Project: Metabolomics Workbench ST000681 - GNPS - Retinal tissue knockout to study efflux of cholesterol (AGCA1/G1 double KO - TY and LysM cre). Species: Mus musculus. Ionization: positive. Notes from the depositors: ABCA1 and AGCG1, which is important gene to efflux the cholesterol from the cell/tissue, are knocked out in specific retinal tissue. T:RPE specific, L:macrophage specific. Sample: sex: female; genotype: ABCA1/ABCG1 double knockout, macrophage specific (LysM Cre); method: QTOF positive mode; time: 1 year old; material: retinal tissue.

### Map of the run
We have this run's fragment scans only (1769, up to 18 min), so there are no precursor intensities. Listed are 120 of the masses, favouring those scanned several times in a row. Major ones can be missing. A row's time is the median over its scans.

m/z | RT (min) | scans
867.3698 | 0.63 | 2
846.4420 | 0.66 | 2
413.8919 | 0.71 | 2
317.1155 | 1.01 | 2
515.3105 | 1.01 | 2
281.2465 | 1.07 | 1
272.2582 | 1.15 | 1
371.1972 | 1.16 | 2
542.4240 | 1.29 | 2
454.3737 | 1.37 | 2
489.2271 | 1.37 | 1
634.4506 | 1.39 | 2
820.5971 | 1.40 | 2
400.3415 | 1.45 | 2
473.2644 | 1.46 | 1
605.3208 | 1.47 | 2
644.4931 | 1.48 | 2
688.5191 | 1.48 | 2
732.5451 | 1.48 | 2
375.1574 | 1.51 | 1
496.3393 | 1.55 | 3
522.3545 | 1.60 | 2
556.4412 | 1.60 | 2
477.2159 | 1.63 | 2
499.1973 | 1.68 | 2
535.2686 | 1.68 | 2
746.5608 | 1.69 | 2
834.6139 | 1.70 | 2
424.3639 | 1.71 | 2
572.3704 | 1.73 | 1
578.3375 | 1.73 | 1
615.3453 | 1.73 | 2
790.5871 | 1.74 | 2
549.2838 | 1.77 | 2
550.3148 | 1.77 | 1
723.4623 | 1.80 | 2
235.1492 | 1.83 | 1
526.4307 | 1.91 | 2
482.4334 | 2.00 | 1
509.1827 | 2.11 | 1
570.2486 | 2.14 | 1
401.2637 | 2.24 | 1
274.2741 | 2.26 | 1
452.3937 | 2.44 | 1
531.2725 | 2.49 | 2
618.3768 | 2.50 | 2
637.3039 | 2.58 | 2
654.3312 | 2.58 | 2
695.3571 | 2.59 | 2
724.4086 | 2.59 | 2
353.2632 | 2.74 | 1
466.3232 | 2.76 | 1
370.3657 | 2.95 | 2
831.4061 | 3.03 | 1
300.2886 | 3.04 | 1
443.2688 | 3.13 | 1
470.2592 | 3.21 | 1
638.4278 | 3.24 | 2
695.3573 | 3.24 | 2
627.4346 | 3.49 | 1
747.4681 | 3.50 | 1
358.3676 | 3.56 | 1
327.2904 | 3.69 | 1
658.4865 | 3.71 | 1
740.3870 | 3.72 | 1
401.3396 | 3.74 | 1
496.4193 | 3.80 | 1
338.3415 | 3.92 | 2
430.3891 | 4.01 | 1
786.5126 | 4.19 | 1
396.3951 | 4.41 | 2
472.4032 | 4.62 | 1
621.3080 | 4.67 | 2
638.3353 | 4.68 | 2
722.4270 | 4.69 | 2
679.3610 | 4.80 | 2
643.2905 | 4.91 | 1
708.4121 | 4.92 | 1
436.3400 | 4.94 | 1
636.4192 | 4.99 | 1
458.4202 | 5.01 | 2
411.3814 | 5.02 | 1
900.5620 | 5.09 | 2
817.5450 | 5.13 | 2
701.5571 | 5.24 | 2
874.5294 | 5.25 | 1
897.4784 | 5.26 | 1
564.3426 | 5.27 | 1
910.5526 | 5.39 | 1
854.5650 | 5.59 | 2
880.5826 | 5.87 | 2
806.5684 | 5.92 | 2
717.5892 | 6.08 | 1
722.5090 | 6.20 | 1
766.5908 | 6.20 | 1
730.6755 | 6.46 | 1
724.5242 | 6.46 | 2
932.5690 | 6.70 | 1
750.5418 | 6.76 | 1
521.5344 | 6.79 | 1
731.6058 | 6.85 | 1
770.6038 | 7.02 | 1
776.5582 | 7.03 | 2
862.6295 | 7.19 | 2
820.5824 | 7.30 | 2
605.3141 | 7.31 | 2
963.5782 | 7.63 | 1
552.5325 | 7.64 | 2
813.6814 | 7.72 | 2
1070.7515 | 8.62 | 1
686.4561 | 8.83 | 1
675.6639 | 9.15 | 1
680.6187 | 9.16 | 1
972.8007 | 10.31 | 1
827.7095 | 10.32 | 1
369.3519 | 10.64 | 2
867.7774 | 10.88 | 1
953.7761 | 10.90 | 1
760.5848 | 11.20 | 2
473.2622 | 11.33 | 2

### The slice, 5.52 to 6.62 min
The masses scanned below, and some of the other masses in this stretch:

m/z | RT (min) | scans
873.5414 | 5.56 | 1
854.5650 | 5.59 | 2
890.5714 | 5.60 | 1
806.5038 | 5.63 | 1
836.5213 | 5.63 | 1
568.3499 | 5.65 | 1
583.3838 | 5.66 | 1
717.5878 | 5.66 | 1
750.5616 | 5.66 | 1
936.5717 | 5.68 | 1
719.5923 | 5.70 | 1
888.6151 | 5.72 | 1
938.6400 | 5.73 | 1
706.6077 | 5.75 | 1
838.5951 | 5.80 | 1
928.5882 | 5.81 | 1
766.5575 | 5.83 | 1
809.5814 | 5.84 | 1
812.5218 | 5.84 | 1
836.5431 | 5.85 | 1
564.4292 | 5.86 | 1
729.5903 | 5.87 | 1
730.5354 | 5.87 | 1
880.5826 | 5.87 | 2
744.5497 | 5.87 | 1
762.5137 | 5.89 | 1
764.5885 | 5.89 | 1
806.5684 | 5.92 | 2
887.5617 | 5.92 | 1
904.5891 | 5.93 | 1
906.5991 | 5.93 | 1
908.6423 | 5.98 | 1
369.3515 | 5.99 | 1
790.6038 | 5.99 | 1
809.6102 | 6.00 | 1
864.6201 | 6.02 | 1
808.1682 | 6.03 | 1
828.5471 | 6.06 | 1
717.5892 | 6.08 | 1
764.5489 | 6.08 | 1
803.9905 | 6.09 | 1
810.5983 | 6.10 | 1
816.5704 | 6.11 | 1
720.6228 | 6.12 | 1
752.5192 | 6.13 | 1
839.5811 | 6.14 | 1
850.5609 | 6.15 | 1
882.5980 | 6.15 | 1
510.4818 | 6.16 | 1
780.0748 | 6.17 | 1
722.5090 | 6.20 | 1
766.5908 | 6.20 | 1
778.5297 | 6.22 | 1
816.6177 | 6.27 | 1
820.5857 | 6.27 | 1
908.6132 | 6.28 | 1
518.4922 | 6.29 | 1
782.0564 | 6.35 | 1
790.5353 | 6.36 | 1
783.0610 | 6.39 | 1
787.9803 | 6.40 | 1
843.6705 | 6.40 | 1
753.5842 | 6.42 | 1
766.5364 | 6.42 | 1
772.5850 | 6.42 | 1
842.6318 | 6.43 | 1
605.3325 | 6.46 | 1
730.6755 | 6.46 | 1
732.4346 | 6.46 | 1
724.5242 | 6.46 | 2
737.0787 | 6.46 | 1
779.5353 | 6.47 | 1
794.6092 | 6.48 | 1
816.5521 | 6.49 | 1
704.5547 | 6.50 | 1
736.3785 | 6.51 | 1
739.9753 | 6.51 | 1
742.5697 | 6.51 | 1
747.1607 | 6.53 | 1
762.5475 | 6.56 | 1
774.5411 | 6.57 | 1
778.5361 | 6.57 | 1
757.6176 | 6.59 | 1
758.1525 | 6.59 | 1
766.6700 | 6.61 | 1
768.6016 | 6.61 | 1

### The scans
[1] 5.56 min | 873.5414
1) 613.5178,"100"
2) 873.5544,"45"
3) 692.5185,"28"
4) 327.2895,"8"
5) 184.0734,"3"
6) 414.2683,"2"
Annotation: [M+H]+ of PI 37:4, C46H81O13P.
Peak assignments:
  327.2895 C20H39O3+
  613.5178 C40H69O4+
  692.5185 C41H73O6P+•
  873.5544 C46H82O13P+ (precursor)

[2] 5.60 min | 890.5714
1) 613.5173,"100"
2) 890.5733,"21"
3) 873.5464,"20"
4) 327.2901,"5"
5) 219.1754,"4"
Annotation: Elutes with scan 1, and together they fit one molecule, C46H81O13P, as [M+H]+ there and [M+NH4]+ here. The ion is then C46H85NO13P+.
Peak assignments:
  327.2901 C20H39O3+
  613.5173 C40H69O4+
  873.5464 C46H82O13P+ (NH3 lost)
  890.5733 C46H85NO13P+ (precursor)

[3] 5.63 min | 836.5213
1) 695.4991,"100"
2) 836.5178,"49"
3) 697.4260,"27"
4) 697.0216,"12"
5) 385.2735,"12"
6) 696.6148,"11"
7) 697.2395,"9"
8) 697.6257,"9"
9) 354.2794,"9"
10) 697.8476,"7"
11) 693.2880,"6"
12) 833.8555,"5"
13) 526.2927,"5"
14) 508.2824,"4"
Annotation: Composition C49H75NO8P+; not identified further. Likely class: Glycerophospholipids.
Peak assignments:
  526.2927 C27H45NO7P+
  697.4260 C41H62O7P+ (C8H13NO lost)
  836.5178 C49H75NO8P+ (precursor)

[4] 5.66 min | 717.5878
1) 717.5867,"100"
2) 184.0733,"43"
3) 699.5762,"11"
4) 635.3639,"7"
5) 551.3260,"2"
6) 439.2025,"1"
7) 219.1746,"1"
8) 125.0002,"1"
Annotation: [M+H]+ of SM 35:1;O2, C40H81N2O6P (rule-based lipid annotation).
Peak assignments:
  184.0733 C5H15NO4P+
  717.5867 C40H82N2O6P+ (precursor)

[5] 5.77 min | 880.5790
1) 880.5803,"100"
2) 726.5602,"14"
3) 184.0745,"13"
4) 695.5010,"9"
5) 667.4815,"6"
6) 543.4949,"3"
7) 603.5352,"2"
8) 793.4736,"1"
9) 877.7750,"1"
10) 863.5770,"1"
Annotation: Fragments are those of a phosphatidylcholine. Mass fits PC 44:11, C52H82NO8P, as [M+H]+.
Peak assignments:
  184.0745 C5H15NO4P+
  603.5352 C39H71O4+
  695.5010 C40H72O7P+ (C12H11NO lost)
  726.5602 C45H77NO4P+ (C7H6O4 lost)
  880.5803 C52H83NO8P+ (precursor)

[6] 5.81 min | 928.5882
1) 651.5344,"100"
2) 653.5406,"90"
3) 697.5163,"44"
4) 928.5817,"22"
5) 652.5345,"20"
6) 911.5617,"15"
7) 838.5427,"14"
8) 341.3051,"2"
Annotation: Composition C49H87NO13P+; not identified further. Likely class: Glycerophospholipids.
Peak assignments:
  911.5617 C49H84O13P+ (NH3 lost)

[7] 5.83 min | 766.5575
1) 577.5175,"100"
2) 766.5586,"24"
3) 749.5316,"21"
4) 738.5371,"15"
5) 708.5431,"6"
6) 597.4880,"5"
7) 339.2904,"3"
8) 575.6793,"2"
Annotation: PG 34:1, C40H77O10P, [M+NH4]+; phosphatidylglycerol (or its isomer BMP) by its class-specific fragments.
Peak assignments:
  577.5175 C37H69O4+
  749.5316 C40H78O10P+ (NH3 lost)
  766.5586 C40H81NO10P+ (precursor)

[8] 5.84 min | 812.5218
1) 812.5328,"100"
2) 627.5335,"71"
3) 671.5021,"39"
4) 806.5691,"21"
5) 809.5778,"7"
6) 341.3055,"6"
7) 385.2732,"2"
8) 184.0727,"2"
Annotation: phosphatidylethanolamine; PE 42:10; C47H74NO8P; [M+H]+.
Peak assignments:
  341.3055 C21H41O3+
  627.5335 C41H71O4+ (C6H4NO4P lost)
  812.5328 C47H75NO8P+ (precursor)

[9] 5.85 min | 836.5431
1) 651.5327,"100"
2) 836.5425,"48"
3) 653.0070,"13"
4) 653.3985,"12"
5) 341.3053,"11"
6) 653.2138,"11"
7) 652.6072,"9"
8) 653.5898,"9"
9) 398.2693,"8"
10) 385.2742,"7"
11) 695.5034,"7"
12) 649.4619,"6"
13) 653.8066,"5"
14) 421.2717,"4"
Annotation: Lipid: PS 40:6 (C46H78NO10P, [M+H]+).
Peak assignments:
  341.3053 C21H41O3+
  649.4619 C38H66O6P+ (C8H13NO4 lost)
  652.6072 C44H78NO2+ (C2HO8P lost)
  653.5898 C44H77O3+ (C2H2NO7P lost)
  695.5034 C40H72O7P+ (C6H7NO3 lost)
  836.5425 C46H79NO10P+ (precursor)

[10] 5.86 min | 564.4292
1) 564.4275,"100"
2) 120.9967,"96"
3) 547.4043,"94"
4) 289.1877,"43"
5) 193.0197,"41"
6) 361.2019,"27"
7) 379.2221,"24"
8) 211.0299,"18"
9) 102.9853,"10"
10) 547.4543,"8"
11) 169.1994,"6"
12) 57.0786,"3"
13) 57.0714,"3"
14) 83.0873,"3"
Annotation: Composition C30H62NO6S+; not identified further. Likely class: Carboxylic acids and derivatives.
Peak assignments:
  102.9853 C3H3O2S+
  120.9967 C3H5O3S+
  547.4043 C30H59O6S+ (NH3 lost)
  564.4275 C30H62NO6S+ (precursor)

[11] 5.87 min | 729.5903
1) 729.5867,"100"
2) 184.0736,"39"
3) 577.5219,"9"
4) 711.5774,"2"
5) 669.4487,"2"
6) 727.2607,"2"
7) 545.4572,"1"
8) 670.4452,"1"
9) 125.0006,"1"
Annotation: Level 3: SM 36:2;O2 | C41H81N2O6P | [M+H]+.
Peak assignments:
  184.0736 C5H15NO4P+
  729.5867 C41H82N2O6P+ (precursor)

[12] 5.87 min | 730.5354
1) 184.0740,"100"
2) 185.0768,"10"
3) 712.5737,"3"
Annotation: Lipid: PC 32:2 (C40H76NO8P, [M+H]+).
Peak assignments:
  184.0740 C5H15NO4P+

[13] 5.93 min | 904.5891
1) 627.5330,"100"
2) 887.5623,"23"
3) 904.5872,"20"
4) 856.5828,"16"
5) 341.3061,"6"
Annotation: Fragments are those of a phosphatidylinositol. Mass fits PI 38:4, C47H83O13P, as [M+NH4]+.
Peak assignments:
  341.3061 C21H41O3+
  627.5330 C41H71O4+
  887.5623 C47H84O13P+ (NH3 lost)
  904.5872 C47H87NO13P+ (precursor)

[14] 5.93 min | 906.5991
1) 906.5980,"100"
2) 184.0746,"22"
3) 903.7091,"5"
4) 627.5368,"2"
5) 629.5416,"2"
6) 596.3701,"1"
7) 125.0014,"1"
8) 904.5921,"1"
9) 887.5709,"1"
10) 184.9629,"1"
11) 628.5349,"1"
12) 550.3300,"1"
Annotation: Fragments are those of a phosphatidylcholine. Mass fits PC 46:12, C54H84NO8P, as [M+H]+.
Peak assignments:
  184.0746 C5H15NO4P+
  596.3701 C32H55NO7P+
  627.5368 C41H71O4+

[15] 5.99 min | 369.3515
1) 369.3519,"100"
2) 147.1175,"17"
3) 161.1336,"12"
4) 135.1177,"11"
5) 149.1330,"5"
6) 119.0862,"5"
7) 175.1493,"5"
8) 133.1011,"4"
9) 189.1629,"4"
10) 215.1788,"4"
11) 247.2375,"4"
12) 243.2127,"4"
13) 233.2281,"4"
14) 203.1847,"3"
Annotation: Composition C27H45+; not identified further. Likely class: Steroids and steroid derivatives.
Peak assignments:
  119.0862 C9H11+
  133.1011 C10H13+
  135.1177 C10H15+
  147.1175 C11H15+
  149.1330 C11H17+
  161.1336 C12H17+
  175.1493 C13H19+ (C14H26 lost)
  233.2281 C17H29+ (C10H16 lost)
  243.2127 C18H27+ (C9H18 lost)
  369.3519 C27H45+ (precursor)

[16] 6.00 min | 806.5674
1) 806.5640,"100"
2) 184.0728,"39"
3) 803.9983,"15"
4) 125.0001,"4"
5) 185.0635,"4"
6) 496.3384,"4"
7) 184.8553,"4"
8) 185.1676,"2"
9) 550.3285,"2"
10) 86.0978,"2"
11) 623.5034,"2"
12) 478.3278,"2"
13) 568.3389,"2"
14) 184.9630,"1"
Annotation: PC 38:6, C46H80NO8P, [M+H]+; phosphatidylcholine by its class-specific fragments.
Peak assignments:
  125.0001 C2H6O4P+
  184.0728 C5H15NO4P+
  478.3278 C24H49NO6P+
  496.3384 C24H51NO7P+
  550.3285 C30H49NO6P+
  806.5640 C46H81NO8P+ (precursor)

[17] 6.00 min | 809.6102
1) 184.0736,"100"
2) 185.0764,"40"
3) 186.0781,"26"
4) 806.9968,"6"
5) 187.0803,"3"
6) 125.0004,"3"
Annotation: Ion formula probably C44H87N2NaO7P+. This ion alone may not settle the call.

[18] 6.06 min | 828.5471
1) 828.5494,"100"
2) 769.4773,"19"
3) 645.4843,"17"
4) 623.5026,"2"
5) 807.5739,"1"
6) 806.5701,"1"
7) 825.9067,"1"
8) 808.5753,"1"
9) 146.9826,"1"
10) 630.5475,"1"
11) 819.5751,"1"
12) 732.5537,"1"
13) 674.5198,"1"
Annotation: C46H80NNaO8P+; most likely C46H80NO8P as [M+Na]+. No structure assigned. Likely class: Glycerophospholipids.
Peak assignments:
  769.4773 C43H71NaO8P+ (C3H9N lost)
  828.5494 C46H80NNaO8P+ (precursor)

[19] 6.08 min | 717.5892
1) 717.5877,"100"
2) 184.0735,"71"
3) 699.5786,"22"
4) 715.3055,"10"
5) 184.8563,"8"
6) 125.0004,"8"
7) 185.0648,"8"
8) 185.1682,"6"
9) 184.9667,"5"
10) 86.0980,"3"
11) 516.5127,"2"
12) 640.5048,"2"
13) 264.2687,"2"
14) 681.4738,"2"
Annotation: Fragments are those of a sphingomyelin. Mass fits SM 35:1;O2, C40H81N2O6P, as [M+H]+.
Peak assignments:
  125.0004 C2H6O4P+
  184.0735 C5H15NO4P+
  699.5786 C40H80N2O5P+ (H2O lost)
  717.5877 C40H82N2O6P+ (precursor)

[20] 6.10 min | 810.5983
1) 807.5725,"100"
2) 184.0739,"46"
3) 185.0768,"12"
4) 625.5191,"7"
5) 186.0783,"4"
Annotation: Ion formula probably C46H85NO8P+. This spectrum alone may not be enough to confirm it.

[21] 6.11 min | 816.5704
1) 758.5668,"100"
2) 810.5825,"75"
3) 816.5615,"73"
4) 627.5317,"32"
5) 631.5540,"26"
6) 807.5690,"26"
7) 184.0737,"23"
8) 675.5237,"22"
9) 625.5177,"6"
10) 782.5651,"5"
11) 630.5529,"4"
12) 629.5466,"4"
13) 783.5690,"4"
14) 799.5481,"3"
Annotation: Formula only (level 4): ion C44H83NO10P+; adduct uncertain.
Peak assignments:
  184.0737 C5H15NO4P+
  631.5540 C37H75O7+ (C7H8NO3P lost)
  675.5237 C41H71O7+

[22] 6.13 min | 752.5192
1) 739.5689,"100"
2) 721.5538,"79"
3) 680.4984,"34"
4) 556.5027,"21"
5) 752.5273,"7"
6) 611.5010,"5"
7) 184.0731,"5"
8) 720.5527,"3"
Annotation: Ion formula probably C42H75NO8P+.

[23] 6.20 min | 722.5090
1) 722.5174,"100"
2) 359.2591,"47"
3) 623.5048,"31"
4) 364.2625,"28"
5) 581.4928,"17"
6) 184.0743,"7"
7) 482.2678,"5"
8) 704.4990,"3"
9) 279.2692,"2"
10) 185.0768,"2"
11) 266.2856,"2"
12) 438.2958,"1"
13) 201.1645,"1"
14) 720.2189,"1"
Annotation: Composition C41H73NO7P+; not identified further. Likely class: Glycerophospholipids.
Peak assignments:
  184.0743 C5H15NO4P+
  266.2856 C18H36N+
  279.2692 C19H35O+
  359.2591 C23H35O3+
  482.2678 C25H41NO6P+
  623.5048 C41H67O4+
  722.5174 C41H73NO7P+ (precursor)

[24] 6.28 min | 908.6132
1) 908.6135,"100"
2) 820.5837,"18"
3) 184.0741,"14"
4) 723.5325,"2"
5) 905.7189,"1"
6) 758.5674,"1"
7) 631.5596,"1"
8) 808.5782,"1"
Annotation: [M+H]+ of PC 46:11, C54H86NO8P (rule-based lipid annotation).
Peak assignments:
  184.0741 C5H15NO4P+
  723.5325 C42H76O7P+ (C12H11NO lost)
  908.6135 C54H87NO8P+ (precursor)

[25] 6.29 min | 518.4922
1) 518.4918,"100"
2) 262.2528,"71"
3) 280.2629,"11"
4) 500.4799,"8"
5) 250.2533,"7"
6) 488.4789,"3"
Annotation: Composition C34H64NO2+; not identified further.
Peak assignments:
  250.2533 C17H32N+
  262.2528 C18H32N+
  280.2629 C18H34NO+
  518.4918 C34H64NO2+ (precursor)

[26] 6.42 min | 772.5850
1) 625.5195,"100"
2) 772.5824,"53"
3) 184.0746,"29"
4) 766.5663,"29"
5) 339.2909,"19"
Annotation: C43H83NO8P+; most likely C43H82NO8P as [M+H]+. No structure assigned. Likely class: Glycerophospholipids.
Peak assignments:
  184.0746 C5H15NO4P+
  339.2909 C21H39O3+
  772.5824 C43H83NO8P+ (precursor)

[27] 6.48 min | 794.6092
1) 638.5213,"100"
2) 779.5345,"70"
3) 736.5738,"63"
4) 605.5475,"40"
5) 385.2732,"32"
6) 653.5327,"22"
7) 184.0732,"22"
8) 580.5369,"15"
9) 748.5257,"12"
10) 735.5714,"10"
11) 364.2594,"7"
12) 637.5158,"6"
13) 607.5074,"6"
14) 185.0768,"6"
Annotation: Ion formula probably C46H85NO7P+. This scan alone may not settle the call.

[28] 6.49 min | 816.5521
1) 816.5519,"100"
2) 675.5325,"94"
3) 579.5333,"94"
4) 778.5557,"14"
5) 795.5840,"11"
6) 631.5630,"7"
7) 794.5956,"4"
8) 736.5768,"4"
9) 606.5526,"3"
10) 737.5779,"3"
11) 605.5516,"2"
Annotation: Appears at about the same time as scan 26, and together they fit one molecule, C43H82NO8P, as [M+H]+ there and [M+2Na-H]+ here. Going by this scan only: [M+H]+ of PE 42:8, C47H78NO8P (rule-based lipid annotation).
Peak assignments:
  579.5333 C37H71O4+
  816.5519 C47H79NO8P+ (precursor)

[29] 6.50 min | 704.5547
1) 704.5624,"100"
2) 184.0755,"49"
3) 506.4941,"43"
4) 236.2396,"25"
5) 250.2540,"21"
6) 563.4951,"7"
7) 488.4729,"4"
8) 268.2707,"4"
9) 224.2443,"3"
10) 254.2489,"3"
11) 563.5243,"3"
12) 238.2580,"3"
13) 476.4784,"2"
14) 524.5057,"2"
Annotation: Level 3: PC O-31:1 | C39H78NO7P | [M+H]+. Only the total of carbons and double bonds is known.
Peak assignments:
  184.0755 C12H10NO+
  236.2396 C16H30N+
  250.2540 C17H32N+
  254.2489 C16H32NO+
  506.4941 C33H64NO2+ (C6H15O5P lost)
  524.5057 C33H66NO3+ (C6H13O4P lost)
  704.5624 C39H79NO7P+ (precursor)

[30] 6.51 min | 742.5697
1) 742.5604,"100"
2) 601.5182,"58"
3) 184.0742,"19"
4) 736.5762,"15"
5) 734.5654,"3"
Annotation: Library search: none. Tentative formulas, best first: C42H81NO7P+, score 0.19.

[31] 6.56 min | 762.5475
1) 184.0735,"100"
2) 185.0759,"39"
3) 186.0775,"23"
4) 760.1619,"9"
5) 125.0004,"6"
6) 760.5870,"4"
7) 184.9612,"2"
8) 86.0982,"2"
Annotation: Ion formula probably C44H77NO7P+. Likely class: Glycerophospholipids.
Peak assignments:
  125.0004 C2H6O4P+
  184.0735 C5H15NO4P+

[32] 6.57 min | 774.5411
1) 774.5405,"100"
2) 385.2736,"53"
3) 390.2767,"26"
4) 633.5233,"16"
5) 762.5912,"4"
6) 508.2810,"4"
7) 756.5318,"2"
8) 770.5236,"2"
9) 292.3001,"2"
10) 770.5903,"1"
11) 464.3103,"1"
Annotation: Composition C45H77NO7P+; not identified further. Likely class: Glycerophospholipids.
Peak assignments:
  390.2767 C20H41NO4P+
  508.2810 C27H43NO6P+
  756.5318 C45H75NO6P+ (H2O lost)
  774.5405 C45H77NO7P+ (precursor)

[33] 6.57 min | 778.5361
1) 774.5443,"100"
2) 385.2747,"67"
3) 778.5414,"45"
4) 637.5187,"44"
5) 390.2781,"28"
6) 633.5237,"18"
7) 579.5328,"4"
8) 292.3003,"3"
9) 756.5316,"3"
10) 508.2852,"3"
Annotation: [M+H]+ of PE 39:6, C44H76NO8P (rule-based lipid annotation).

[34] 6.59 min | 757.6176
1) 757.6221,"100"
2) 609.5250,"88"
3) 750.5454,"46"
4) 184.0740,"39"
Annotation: C43H86N2O6P+; most likely C43H85N2O6P as [M+H]+. No structure assigned. Likely class: Sphingolipids.
Peak assignments:
  184.0740 C5H15NO4P+
  757.6221 C43H86N2O6P+ (precursor)

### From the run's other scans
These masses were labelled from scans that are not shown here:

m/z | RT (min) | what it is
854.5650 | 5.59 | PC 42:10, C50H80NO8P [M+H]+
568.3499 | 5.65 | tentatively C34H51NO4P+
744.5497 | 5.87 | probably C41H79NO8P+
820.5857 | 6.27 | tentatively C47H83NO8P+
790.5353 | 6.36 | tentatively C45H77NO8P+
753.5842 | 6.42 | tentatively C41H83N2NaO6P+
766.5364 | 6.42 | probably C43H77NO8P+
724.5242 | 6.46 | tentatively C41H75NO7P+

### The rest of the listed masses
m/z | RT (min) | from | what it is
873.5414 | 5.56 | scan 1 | PI 37:4, C46H81O13P [M+H]+
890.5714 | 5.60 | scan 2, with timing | probably [M+NH4]+ of the molecule that gives 873.5414 (PI 37:4)
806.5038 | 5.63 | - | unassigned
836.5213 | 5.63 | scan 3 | C49H75NO8P+
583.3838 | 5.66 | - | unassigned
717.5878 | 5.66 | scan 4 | SM 35:1;O2, C40H81N2O6P [M+H]+
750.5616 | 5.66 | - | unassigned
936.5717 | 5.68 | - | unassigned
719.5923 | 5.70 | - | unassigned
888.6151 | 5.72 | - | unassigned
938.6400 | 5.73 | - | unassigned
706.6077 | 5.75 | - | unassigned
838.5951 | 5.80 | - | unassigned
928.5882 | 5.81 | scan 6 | C49H87NO13P+
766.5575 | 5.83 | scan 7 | PG 34:1 or its isomer BMP, C40H77O10P [M+NH4]+
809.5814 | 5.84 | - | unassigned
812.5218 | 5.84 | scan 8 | PE 42:10, C47H74NO8P [M+H]+
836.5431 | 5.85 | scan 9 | PS 40:6, C46H78NO10P [M+H]+
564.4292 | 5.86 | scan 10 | C30H62NO6S+
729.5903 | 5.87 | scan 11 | SM 36:2;O2, C41H81N2O6P [M+H]+
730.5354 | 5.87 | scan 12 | PC 32:2, C40H76NO8P [M+H]+
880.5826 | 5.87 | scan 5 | PC 44:11, C52H82NO8P [M+H]+
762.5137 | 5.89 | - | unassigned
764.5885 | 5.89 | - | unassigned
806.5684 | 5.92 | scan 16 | PC 38:6, C46H80NO8P [M+H]+
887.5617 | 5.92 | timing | probably [M+H]+ of the molecule that gives 904.5891 (PI 38:4)
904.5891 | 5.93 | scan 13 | PI 38:4, C47H83O13P [M+NH4]+
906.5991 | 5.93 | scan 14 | PC 46:12, C54H84NO8P [M+H]+
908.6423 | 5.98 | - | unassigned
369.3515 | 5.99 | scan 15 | C27H45+
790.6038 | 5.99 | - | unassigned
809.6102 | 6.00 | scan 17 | tentatively C44H87N2NaO7P+
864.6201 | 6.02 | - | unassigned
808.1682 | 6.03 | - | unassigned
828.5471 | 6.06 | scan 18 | probably C46H80NO8P [M+Na]+
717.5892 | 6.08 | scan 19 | SM 35:1;O2, C40H81N2O6P [M+H]+
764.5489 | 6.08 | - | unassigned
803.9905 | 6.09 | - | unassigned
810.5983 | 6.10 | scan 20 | tentatively C46H85NO8P+
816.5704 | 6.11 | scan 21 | C44H83NO10P+
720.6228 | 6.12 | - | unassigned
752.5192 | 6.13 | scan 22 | tentatively C42H75NO8P+
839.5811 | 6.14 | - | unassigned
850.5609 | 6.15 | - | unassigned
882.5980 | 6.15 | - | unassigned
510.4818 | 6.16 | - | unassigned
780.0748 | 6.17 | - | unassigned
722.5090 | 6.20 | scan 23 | C41H73NO7P+
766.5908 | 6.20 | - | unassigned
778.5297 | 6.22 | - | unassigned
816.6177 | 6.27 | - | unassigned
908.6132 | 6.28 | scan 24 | PC 46:11, C54H86NO8P [M+H]+
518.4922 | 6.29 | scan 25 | C34H64NO2+
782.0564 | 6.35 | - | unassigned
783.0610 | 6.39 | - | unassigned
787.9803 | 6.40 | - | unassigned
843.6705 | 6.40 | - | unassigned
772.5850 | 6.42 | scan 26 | probably C43H82NO8P [M+H]+
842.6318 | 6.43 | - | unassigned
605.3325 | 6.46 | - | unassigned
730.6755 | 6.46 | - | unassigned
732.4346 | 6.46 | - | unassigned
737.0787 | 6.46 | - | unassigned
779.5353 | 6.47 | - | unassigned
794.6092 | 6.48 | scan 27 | tentatively C46H85NO7P+
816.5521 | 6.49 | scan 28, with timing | PE 42:8, C47H78NO8P [M+H]+, though it may just be [M+2Na-H]+ of the molecule that gives 772.5850 (C43H82NO8P)
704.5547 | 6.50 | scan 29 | PC O-31:1, C39H78NO7P [M+H]+
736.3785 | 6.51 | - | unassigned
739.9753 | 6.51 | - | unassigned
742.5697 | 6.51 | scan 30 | unassigned
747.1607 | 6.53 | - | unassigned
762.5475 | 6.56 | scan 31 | tentatively C44H77NO7P+
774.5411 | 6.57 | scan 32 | C45H77NO7P+
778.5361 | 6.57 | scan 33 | PE 39:6, C44H76NO8P [M+H]+
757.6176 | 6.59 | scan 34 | probably C43H85N2O6P [M+H]+
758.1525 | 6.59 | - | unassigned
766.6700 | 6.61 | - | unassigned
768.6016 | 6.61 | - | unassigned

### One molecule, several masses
- At 5.56 min, 2 masses probably come from one molecule, PI 37:4 (C46H81O13P): 873.5414 [M+H]+ and 890.5714 [M+NH4]+.
- At 5.93 min, 2 masses probably come from one molecule, PI 38:4 (C47H83O13P): 904.5891 [M+NH4]+ and 887.5617 [M+H]+.